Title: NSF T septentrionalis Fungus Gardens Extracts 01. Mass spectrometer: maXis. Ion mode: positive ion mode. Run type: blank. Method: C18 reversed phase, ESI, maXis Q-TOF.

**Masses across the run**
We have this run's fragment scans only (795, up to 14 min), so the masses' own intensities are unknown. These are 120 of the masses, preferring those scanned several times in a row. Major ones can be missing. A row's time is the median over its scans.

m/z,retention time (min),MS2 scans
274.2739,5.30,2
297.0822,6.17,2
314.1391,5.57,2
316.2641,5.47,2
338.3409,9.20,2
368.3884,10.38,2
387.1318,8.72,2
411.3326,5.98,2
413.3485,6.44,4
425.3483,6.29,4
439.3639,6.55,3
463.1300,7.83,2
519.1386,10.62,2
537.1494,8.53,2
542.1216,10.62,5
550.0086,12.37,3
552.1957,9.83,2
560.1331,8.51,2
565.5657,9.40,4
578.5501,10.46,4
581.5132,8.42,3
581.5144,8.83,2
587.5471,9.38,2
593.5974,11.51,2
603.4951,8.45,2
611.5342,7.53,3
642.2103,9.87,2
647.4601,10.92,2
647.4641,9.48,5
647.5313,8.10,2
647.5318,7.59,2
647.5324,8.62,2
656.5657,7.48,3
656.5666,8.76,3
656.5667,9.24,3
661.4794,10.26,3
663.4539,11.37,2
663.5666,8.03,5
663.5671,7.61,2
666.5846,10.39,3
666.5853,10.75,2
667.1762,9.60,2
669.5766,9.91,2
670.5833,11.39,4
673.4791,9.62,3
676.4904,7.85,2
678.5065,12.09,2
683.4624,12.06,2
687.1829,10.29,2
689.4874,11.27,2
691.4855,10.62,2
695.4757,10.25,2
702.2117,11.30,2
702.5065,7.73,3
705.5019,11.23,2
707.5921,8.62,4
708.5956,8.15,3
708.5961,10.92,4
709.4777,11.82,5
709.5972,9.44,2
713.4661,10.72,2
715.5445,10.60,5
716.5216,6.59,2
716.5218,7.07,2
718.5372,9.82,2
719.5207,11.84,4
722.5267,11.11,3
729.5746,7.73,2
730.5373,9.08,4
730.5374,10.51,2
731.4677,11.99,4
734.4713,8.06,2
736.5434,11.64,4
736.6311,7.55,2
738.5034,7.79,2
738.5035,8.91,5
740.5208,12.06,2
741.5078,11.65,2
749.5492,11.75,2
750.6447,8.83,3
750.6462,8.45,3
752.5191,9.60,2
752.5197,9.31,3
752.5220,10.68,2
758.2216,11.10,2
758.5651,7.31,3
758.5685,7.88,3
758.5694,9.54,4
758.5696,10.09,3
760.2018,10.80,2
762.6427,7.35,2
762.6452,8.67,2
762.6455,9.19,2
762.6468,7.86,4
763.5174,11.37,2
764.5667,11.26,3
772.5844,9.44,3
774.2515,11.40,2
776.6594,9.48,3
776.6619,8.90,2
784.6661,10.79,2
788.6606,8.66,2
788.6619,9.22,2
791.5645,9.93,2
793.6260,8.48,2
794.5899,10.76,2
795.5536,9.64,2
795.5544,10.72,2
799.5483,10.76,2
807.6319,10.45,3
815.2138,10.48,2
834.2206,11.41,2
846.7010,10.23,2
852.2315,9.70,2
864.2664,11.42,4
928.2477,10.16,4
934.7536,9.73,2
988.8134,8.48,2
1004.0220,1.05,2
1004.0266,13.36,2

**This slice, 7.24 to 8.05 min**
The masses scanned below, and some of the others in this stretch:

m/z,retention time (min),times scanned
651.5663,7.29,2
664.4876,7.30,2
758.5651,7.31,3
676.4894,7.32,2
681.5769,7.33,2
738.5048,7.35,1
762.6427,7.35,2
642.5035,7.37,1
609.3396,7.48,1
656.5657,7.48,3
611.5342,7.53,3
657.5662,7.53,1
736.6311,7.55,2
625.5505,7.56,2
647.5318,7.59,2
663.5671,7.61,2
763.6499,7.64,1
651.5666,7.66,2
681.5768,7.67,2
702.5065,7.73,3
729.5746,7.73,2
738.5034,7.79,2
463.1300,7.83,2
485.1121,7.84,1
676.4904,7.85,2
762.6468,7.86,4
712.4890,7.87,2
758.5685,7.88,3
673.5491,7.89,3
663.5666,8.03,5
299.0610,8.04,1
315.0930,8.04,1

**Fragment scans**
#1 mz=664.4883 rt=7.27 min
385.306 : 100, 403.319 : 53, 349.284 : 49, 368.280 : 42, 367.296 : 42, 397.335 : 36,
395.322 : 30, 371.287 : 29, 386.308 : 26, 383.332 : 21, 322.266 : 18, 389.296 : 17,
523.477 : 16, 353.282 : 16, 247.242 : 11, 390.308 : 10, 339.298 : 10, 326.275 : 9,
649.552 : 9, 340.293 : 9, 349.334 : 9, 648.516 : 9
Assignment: Best ion formula, uncertain: C35H71NO8P+. This scan alone may not settle the call.

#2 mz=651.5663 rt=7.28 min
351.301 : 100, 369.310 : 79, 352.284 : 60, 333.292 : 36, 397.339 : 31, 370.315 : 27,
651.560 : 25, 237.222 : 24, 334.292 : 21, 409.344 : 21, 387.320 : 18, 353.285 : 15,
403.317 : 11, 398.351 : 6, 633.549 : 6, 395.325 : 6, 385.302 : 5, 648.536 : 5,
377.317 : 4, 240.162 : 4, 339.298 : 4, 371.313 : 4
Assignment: Likely formula C39H74N2O5 ([M+H]+, ion C39H75N2O5+). Class: Carboxylic acids and derivatives.
Peak assignments: 237.222 = C16H29O+; 351.301 = C21H39N2O2+; 352.284 = C21H38NO3+; 369.310 = C21H41N2O3+; 377.317 = C23H41N2O2+; 387.320 = C21H43N2O4+; 395.325 = C23H43N2O3+; 403.317 = C21H43N2O5+; 409.344 = C24H45N2O3+; 651.560 = precursor
Structure candidates for C39H74N2O5 [M+H]+, most likely first: CCCCCCCCC=CCCCCCCCC(=O)OC(CCCCCCCCCCCCC)CC(=O)NC(CCCN)C(=O)O (in silico) 0.08; CCCCCCCCC=CCCCCCCCC(=O)OC(CCCCCCCC)CCCCCCC(=O)NC(CCCN)C(=O)O 0.07; something else 0.85

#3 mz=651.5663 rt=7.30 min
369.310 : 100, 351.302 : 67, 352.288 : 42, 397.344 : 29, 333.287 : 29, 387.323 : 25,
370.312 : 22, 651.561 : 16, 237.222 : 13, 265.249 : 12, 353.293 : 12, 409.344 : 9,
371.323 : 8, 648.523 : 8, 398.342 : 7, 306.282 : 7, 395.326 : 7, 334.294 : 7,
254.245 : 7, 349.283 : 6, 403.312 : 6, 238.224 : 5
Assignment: Likely formula C39H74N2O5 ([M+H]+, ion C39H75N2O5+). Class: Carboxylic acids and derivatives.
Peak assignments: 237.222 = C16H29O+; 352.288 = C24H36N2+•; 369.310 = C21H41N2O3+; 395.326 = C23H43N2O3+; 397.344 = C23H45N2O3+; 409.344 = C24H45N2O3+; 651.561 = precursor
Structure candidates for C39H74N2O5 [M+H]+, most likely first: CCCCCCCCC=CCCCCCCCC(=O)OC(CCCCCCCCCCCCC)CC(=O)NC(CCCN)C(=O)O (in silico) 0.08; CCCCCCCCC=CCCCCCCCC(=O)OC(CCCCCCCC)CCCCCCC(=O)NC(CCCN)C(=O)O 0.07; something else 0.85

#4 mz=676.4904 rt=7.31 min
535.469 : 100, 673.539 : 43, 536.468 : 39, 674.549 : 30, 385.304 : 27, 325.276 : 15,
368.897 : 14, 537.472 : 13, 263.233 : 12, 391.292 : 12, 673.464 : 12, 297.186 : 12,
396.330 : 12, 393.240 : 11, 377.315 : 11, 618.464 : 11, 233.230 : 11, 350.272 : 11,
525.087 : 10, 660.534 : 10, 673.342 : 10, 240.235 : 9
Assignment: Lipid: PE 31:1 (C36H70NO8P, [M+H]+).
Peak assignments: 297.186 = C20H25O2+; 325.276 = C23H35N+•; 393.240 = C19H38O6P+; 535.469 = C34H63O4+; 536.468 = C33H62NO4+

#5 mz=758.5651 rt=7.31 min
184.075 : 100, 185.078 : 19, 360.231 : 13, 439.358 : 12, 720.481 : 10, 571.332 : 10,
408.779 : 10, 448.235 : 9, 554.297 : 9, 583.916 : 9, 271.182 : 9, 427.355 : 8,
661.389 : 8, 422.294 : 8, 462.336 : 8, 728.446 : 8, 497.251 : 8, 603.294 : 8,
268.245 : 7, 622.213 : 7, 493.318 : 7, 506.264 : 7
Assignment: Fragments are those of a phosphatidylcholine. Mass fits PC 34:2, C42H80NO8P, as [M+H]+.
Peak assignments: 462.336 = C24H49NO5P+

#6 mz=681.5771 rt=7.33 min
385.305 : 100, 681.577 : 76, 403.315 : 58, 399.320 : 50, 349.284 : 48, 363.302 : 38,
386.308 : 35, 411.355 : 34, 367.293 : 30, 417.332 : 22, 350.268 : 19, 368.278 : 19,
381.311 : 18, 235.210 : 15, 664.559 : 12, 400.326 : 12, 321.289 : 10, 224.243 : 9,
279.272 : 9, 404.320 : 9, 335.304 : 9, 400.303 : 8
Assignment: Likely formula C40H76N2O6 ([M+H]+, ion C40H77N2O6+). Class: Carboxylic acids and derivatives. This scan alone may not settle the call.
Peak assignments: 321.289 = C20H37N2O+; 335.304 = C21H39N2O+; 349.284 = C21H37N2O2+; 350.268 = C21H36NO3+; 363.302 = C22H39N2O2+; 368.278 = C21H38NO4+; 381.311 = C22H41N2O3+; 385.305 = C21H41N2O4+; 399.320 = C22H43N2O4+; 403.315 = C21H43N2O5+; 417.332 = C22H45N2O5+; 681.577 = precursor

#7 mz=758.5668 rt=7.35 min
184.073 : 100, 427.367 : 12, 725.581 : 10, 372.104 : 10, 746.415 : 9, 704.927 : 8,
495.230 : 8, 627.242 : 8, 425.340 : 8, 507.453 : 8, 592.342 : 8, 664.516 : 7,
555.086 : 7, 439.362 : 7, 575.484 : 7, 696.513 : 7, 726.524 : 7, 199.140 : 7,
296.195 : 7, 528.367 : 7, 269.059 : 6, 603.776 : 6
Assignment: Fragments are those of a phosphatidylcholine. Mass fits PC 34:2, C42H80NO8P, as [M+H]+.
Peak assignments: 184.073 = C5H15NO4P+; 425.340 = C22H50O5P+; 507.453 = C29H64O4P+; 528.367 = C25H55NO8P+; 575.484 = C40H63O2+

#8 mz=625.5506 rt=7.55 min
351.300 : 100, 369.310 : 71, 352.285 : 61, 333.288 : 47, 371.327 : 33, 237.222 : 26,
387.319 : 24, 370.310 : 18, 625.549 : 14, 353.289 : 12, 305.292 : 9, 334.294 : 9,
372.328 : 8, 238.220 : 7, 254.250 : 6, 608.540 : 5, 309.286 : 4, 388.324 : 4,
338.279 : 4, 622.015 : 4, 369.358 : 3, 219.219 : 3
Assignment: [M+H]+ of C37H72N2O5; a weak lead is CCCCCCCCCCCCCCCC(=O)OC(CCCCCCCCCCCCC)CC(=O)NC(CCCN)C(=O)O or something close to it. Class: Carboxylic acids and derivatives.
Peak assignments: 237.222 = C16H29O+; 333.288 = C21H37N2O+; 351.300 = C21H39N2O2+; 352.285 = C21H38NO3+; 369.310 = C21H41N2O3+; 371.327 = C21H43N2O3+; 625.549 = precursor
Structure candidates for C37H72N2O5 [M+H]+, most likely first: CCCCCCCCCCCCCCCC(=O)OC(CCCCCCCCCCCCC)CC(=O)NC(CCCN)C(=O)O 0.14; CCCCCCCCCCCCCCCC(=O)OC(CCCCCCCC)CCCCCCC(=O)NC(CCCN)C(=O)O 0.04; something else 0.82

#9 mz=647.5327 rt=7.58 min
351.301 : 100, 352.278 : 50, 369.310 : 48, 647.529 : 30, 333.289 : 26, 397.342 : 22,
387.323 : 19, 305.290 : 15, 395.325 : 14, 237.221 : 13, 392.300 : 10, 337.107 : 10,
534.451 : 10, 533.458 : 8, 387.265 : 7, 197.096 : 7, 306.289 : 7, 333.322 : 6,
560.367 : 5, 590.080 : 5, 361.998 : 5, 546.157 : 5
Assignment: Likely formula C37H72N2O5 ([M+Na]+, ion C37H72N2NaO5+). Class: Carboxylic acids and derivatives. Another ion of the same compound would help confirm this.
Peak assignments: 197.096 = C14H13O+; 237.221 = C16H29O+; 369.310 = C21H41N2O3+; 533.458 = C34H61O4+; 534.451 = C33H60NO4+; 647.529 = precursor

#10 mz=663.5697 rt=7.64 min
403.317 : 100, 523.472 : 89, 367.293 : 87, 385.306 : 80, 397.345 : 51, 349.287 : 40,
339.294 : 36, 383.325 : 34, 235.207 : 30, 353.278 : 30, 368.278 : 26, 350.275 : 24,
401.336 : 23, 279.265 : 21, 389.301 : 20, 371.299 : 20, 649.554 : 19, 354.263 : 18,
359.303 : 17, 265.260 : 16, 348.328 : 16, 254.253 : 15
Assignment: Best ion formula, uncertain: C40H75N2O5+. Another ion of the same compound would help confirm this.
Peak assignments: 235.207 = C16H27O+; 354.263 = C20H36NO4+; 367.293 = C21H39N2O3+; 368.278 = C21H38NO4+; 383.325 = C22H43N2O3+; 385.306 = C21H41N2O4+; 389.301 = C20H41N2O5+; 401.336 = C22H45N2O4+; 403.317 = C21H43N2O5+; 523.472 = C33H63O4+; 649.554 = C39H73N2O5+ (CH2 lost)

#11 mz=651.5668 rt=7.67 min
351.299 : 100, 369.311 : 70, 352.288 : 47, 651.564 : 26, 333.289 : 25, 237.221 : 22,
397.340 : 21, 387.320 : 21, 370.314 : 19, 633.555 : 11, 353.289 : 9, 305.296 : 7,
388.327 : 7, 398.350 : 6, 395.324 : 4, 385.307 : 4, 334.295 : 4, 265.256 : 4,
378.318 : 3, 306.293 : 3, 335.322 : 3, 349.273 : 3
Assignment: Likely formula C39H74N2O5 ([M+H]+, ion C39H75N2O5+). Class: Carboxylic acids and derivatives.
Peak assignments: 237.221 = C16H29O+; 305.296 = C20H37N2+; 333.289 = C21H37N2O+; 351.299 = C21H39N2O2+; 352.288 = C24H36N2+•; 369.311 = C21H41N2O3+; 385.307 = C21H41N2O4+; 387.320 = C21H43N2O4+; 633.555 = C39H73N2O4+ (H2O lost); 651.564 = precursor
Structure candidates for C39H74N2O5 [M+H]+, most likely first: CCCCCCCCC=CCCCCCCCC(=O)OC(CCCCCCCCCCCCC)CC(=O)NC(CCCN)C(=O)O (in silico) 0.08; CCCCCCCCC=CCCCCCCCC(=O)OC(CCCCCCCC)CCCCCCC(=O)NC(CCCN)C(=O)O 0.07; something else 0.85

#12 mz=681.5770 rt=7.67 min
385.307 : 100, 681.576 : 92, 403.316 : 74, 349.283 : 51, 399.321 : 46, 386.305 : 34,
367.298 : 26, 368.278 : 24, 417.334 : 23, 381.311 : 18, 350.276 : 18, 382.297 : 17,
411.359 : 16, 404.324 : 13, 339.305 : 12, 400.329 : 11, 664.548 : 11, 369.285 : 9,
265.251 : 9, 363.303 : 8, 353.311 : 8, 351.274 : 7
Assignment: Likely formula C40H76N2O6 ([M+H]+, ion C40H77N2O6+). Class: Carboxylic acids and derivatives.
Peak assignments: 339.305 = C25H39+; 349.283 = C21H37N2O2+; 351.274 = C18H39O6+; 363.303 = C27H39+; 367.298 = C26H39O+; 368.278 = C21H38NO4+; 381.311 = C22H41N2O3+; 385.307 = C21H41N2O4+; 399.321 = C22H43N2O4+; 403.316 = C21H43N2O5+; 411.359 = C24H47N2O3+; 664.548 = C40H74NO6+ (NH3 lost); 681.576 = precursor

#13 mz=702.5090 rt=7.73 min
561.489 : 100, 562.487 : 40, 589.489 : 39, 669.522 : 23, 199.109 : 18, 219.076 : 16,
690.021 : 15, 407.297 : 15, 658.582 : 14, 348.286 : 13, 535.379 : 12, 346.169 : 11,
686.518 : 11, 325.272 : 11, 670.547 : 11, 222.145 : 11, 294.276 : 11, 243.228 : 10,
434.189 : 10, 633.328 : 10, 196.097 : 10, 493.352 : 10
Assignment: Fragments are those of a phosphatidylethanolamine. Mass fits PE 33:2, C38H72NO8P, as [M+H]+. Sum composition; the individual chains are not resolved.
Peak assignments: 196.097 = C10H14NO3+; 199.109 = C7H20O4P+; 325.272 = C20H37O3+; 346.169 = C20H27O3P+•; 561.489 = C36H65O4+

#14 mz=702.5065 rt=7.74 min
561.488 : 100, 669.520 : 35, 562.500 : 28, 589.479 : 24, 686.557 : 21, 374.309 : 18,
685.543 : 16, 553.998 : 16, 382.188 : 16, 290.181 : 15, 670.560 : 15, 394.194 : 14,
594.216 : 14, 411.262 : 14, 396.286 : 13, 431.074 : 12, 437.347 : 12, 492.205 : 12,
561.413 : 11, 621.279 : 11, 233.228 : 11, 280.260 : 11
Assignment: [M+H]+ of PE 33:2, C38H72NO8P (rule-based lipid annotation). Only the total of carbons and double bonds is known.
Peak assignments: 396.286 = C19H43NO5P+; 561.488 = C36H65O4+; 589.479 = C37H65O5+

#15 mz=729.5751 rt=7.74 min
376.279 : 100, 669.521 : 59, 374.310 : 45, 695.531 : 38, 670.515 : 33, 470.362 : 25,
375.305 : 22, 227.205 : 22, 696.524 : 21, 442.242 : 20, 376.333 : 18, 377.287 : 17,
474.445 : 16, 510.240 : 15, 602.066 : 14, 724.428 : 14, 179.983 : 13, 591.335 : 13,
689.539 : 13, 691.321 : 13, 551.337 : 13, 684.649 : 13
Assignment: Ion formula C42H78N2NaO6+; adduct and structure open. Another ion of the same compound would help confirm this.

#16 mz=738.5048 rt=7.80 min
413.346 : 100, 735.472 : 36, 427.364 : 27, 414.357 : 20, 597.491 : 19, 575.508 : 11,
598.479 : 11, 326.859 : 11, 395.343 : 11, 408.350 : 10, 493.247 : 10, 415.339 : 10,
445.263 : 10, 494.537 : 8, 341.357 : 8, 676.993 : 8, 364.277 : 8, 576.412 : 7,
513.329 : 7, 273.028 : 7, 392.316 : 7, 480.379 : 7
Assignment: Best ion formula, uncertain: C41H73NO8P+. This scan alone may not settle the call.

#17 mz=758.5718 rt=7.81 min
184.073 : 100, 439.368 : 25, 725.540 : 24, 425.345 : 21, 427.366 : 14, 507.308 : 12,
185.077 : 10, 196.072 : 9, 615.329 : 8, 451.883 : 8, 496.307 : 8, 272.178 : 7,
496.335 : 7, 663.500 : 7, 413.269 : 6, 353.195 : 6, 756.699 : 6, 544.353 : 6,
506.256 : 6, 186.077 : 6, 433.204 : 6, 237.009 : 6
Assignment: Level 3: PC 34:2 | C42H80NO8P | [M+H]+. Only the total of carbons and double bonds is known.
Peak assignments: 184.073 = C5H15NO4P+; 413.269 = C26H37O4+; 507.308 = C25H48O8P+

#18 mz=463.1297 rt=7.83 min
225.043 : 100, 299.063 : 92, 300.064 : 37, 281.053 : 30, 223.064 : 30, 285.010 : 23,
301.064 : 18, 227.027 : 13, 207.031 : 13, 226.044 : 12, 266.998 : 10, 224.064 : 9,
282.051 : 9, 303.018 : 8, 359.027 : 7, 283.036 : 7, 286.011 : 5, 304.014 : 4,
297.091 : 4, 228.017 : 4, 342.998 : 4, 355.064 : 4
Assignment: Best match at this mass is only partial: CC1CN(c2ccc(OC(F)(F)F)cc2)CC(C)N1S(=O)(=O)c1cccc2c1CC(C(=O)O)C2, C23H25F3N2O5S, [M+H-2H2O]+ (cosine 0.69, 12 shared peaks). No formula scored well.

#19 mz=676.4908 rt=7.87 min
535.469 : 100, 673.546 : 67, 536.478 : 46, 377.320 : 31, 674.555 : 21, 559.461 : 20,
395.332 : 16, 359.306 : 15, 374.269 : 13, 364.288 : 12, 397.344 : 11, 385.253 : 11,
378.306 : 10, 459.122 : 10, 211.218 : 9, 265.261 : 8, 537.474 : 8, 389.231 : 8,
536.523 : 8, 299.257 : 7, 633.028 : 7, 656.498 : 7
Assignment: Level 3: PE 31:1 | C36H70NO8P | [M+H]+.
Peak assignments: 299.257 = C18H35O3+; 389.231 = C16H38O8P+; 535.469 = C34H63O4+; 536.478 = C30H67NO4P+; 559.461 = C35H61NO4+•

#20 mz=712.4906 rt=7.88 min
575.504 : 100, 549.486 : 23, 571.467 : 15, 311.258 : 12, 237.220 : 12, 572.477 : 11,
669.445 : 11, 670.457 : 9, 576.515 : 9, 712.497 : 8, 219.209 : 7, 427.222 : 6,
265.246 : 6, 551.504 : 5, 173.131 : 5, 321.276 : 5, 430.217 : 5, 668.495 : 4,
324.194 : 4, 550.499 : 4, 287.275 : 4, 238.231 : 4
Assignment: Likely formula C39H70NO8P ([M+H]+, ion C39H71NO8P+). Class: Glycerophospholipids.
Peak assignments: 311.258 = C19H35O3+; 427.222 = C22H36O6P+; 549.486 = C35H65O4+; 550.499 = C38H64NO+; 551.504 = C35H67O4+; 572.477 = C33H67NO4P+; 575.504 = C37H67O4+; 669.445 = C37H66O8P+ (C2H5N lost); 712.497 = precursor

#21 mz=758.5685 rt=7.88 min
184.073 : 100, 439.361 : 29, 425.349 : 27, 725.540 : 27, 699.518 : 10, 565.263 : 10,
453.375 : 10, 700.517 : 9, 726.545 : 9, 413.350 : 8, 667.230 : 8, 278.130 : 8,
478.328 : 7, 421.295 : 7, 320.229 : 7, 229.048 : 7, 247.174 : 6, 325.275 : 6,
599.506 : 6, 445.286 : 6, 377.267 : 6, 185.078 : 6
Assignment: Fragments are those of a phosphatidylcholine. Mass fits PC 34:2, C42H80NO8P, as [M+H]+.
Peak assignments: 184.073 = C5H15NO4P+; 377.267 = C23H37O4+; 421.295 = C25H41O5+; 478.328 = C24H49NO6P+; 599.506 = C39H67O4+; 699.518 = C39H74NO7P+•

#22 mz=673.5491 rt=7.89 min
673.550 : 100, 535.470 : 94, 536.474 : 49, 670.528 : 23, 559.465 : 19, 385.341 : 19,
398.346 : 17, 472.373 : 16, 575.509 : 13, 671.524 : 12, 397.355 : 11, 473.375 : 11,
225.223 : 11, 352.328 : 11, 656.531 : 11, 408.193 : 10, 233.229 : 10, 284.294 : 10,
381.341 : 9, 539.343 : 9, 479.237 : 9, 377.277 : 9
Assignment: Best ion formula, uncertain: C39H74N2NaO5+. Another ion of the same compound would help confirm this.

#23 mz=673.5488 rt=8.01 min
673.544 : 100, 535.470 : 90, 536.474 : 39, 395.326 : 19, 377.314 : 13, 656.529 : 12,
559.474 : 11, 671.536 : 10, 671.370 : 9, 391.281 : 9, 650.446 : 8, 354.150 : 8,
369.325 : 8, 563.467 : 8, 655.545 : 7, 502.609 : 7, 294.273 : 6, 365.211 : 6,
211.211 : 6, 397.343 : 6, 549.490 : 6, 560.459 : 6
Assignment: Likely formula C39H74N2O5 ([M+Na]+, ion C39H74N2NaO5+). Class: Carboxylic acids and derivatives. Another ion of the same compound would help confirm this.
Peak assignments: 377.314 = C21H42N2NaO2+; 391.281 = C22H40NaO4+; 559.474 = C36H63O4+; 563.467 = C35H63O5+; 673.544 = precursor

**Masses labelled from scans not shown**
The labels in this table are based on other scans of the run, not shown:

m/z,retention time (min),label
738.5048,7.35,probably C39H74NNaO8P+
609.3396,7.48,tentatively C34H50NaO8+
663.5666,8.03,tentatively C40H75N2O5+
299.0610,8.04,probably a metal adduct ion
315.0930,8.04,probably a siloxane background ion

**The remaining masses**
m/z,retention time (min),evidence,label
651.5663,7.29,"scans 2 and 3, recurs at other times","probably C39H74N2O5 [M+H]+ (perhaps background, or a peak's tail)"
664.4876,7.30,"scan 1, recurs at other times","tentatively C35H71NO8P+ (perhaps background, or a peak's tail)"
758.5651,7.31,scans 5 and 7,"PC 34:2, C42H80NO8P [M+H]+"
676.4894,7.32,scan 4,"PE 31:1, C36H70NO8P [M+H]+"
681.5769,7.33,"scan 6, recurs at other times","probably C40H76N2O6 [M+H]+ (perhaps background, or a peak's tail)"
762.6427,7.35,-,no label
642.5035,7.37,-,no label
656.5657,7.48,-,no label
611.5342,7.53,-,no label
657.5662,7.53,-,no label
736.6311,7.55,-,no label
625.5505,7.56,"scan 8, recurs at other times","tentatively CCCCCCCCCCCCCCCC(=O)OC(CCCCCCCCCCCCC)CC(=O)NC(CCCN)C(=O)O or an isomer, C37H72N2O5 [M+H]+ (perhaps background, or a peak's tail)"
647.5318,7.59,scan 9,probably C37H72N2O5 [M+Na]+
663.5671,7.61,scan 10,tentatively C40H75N2O5+
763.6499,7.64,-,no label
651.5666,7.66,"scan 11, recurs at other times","probably C39H74N2O5 [M+H]+ (perhaps background, or a peak's tail)"
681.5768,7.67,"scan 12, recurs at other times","probably C40H76N2O6 [M+H]+ (perhaps background, or a peak's tail)"
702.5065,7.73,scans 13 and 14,"PE 33:2, C38H72NO8P [M+H]+"
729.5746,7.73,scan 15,probably C42H78N2NaO6+
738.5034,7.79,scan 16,tentatively C41H73NO8P+
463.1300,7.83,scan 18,no label
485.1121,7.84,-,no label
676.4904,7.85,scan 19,"PE 31:1, C36H70NO8P [M+H]+"
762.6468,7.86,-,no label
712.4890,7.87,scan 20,probably C39H70NO8P [M+H]+
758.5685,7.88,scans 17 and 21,"PC 34:2, C42H80NO8P [M+H]+"
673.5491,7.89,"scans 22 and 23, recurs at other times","probably C39H74N2O5 [M+Na]+ (perhaps background, or a peak's tail)"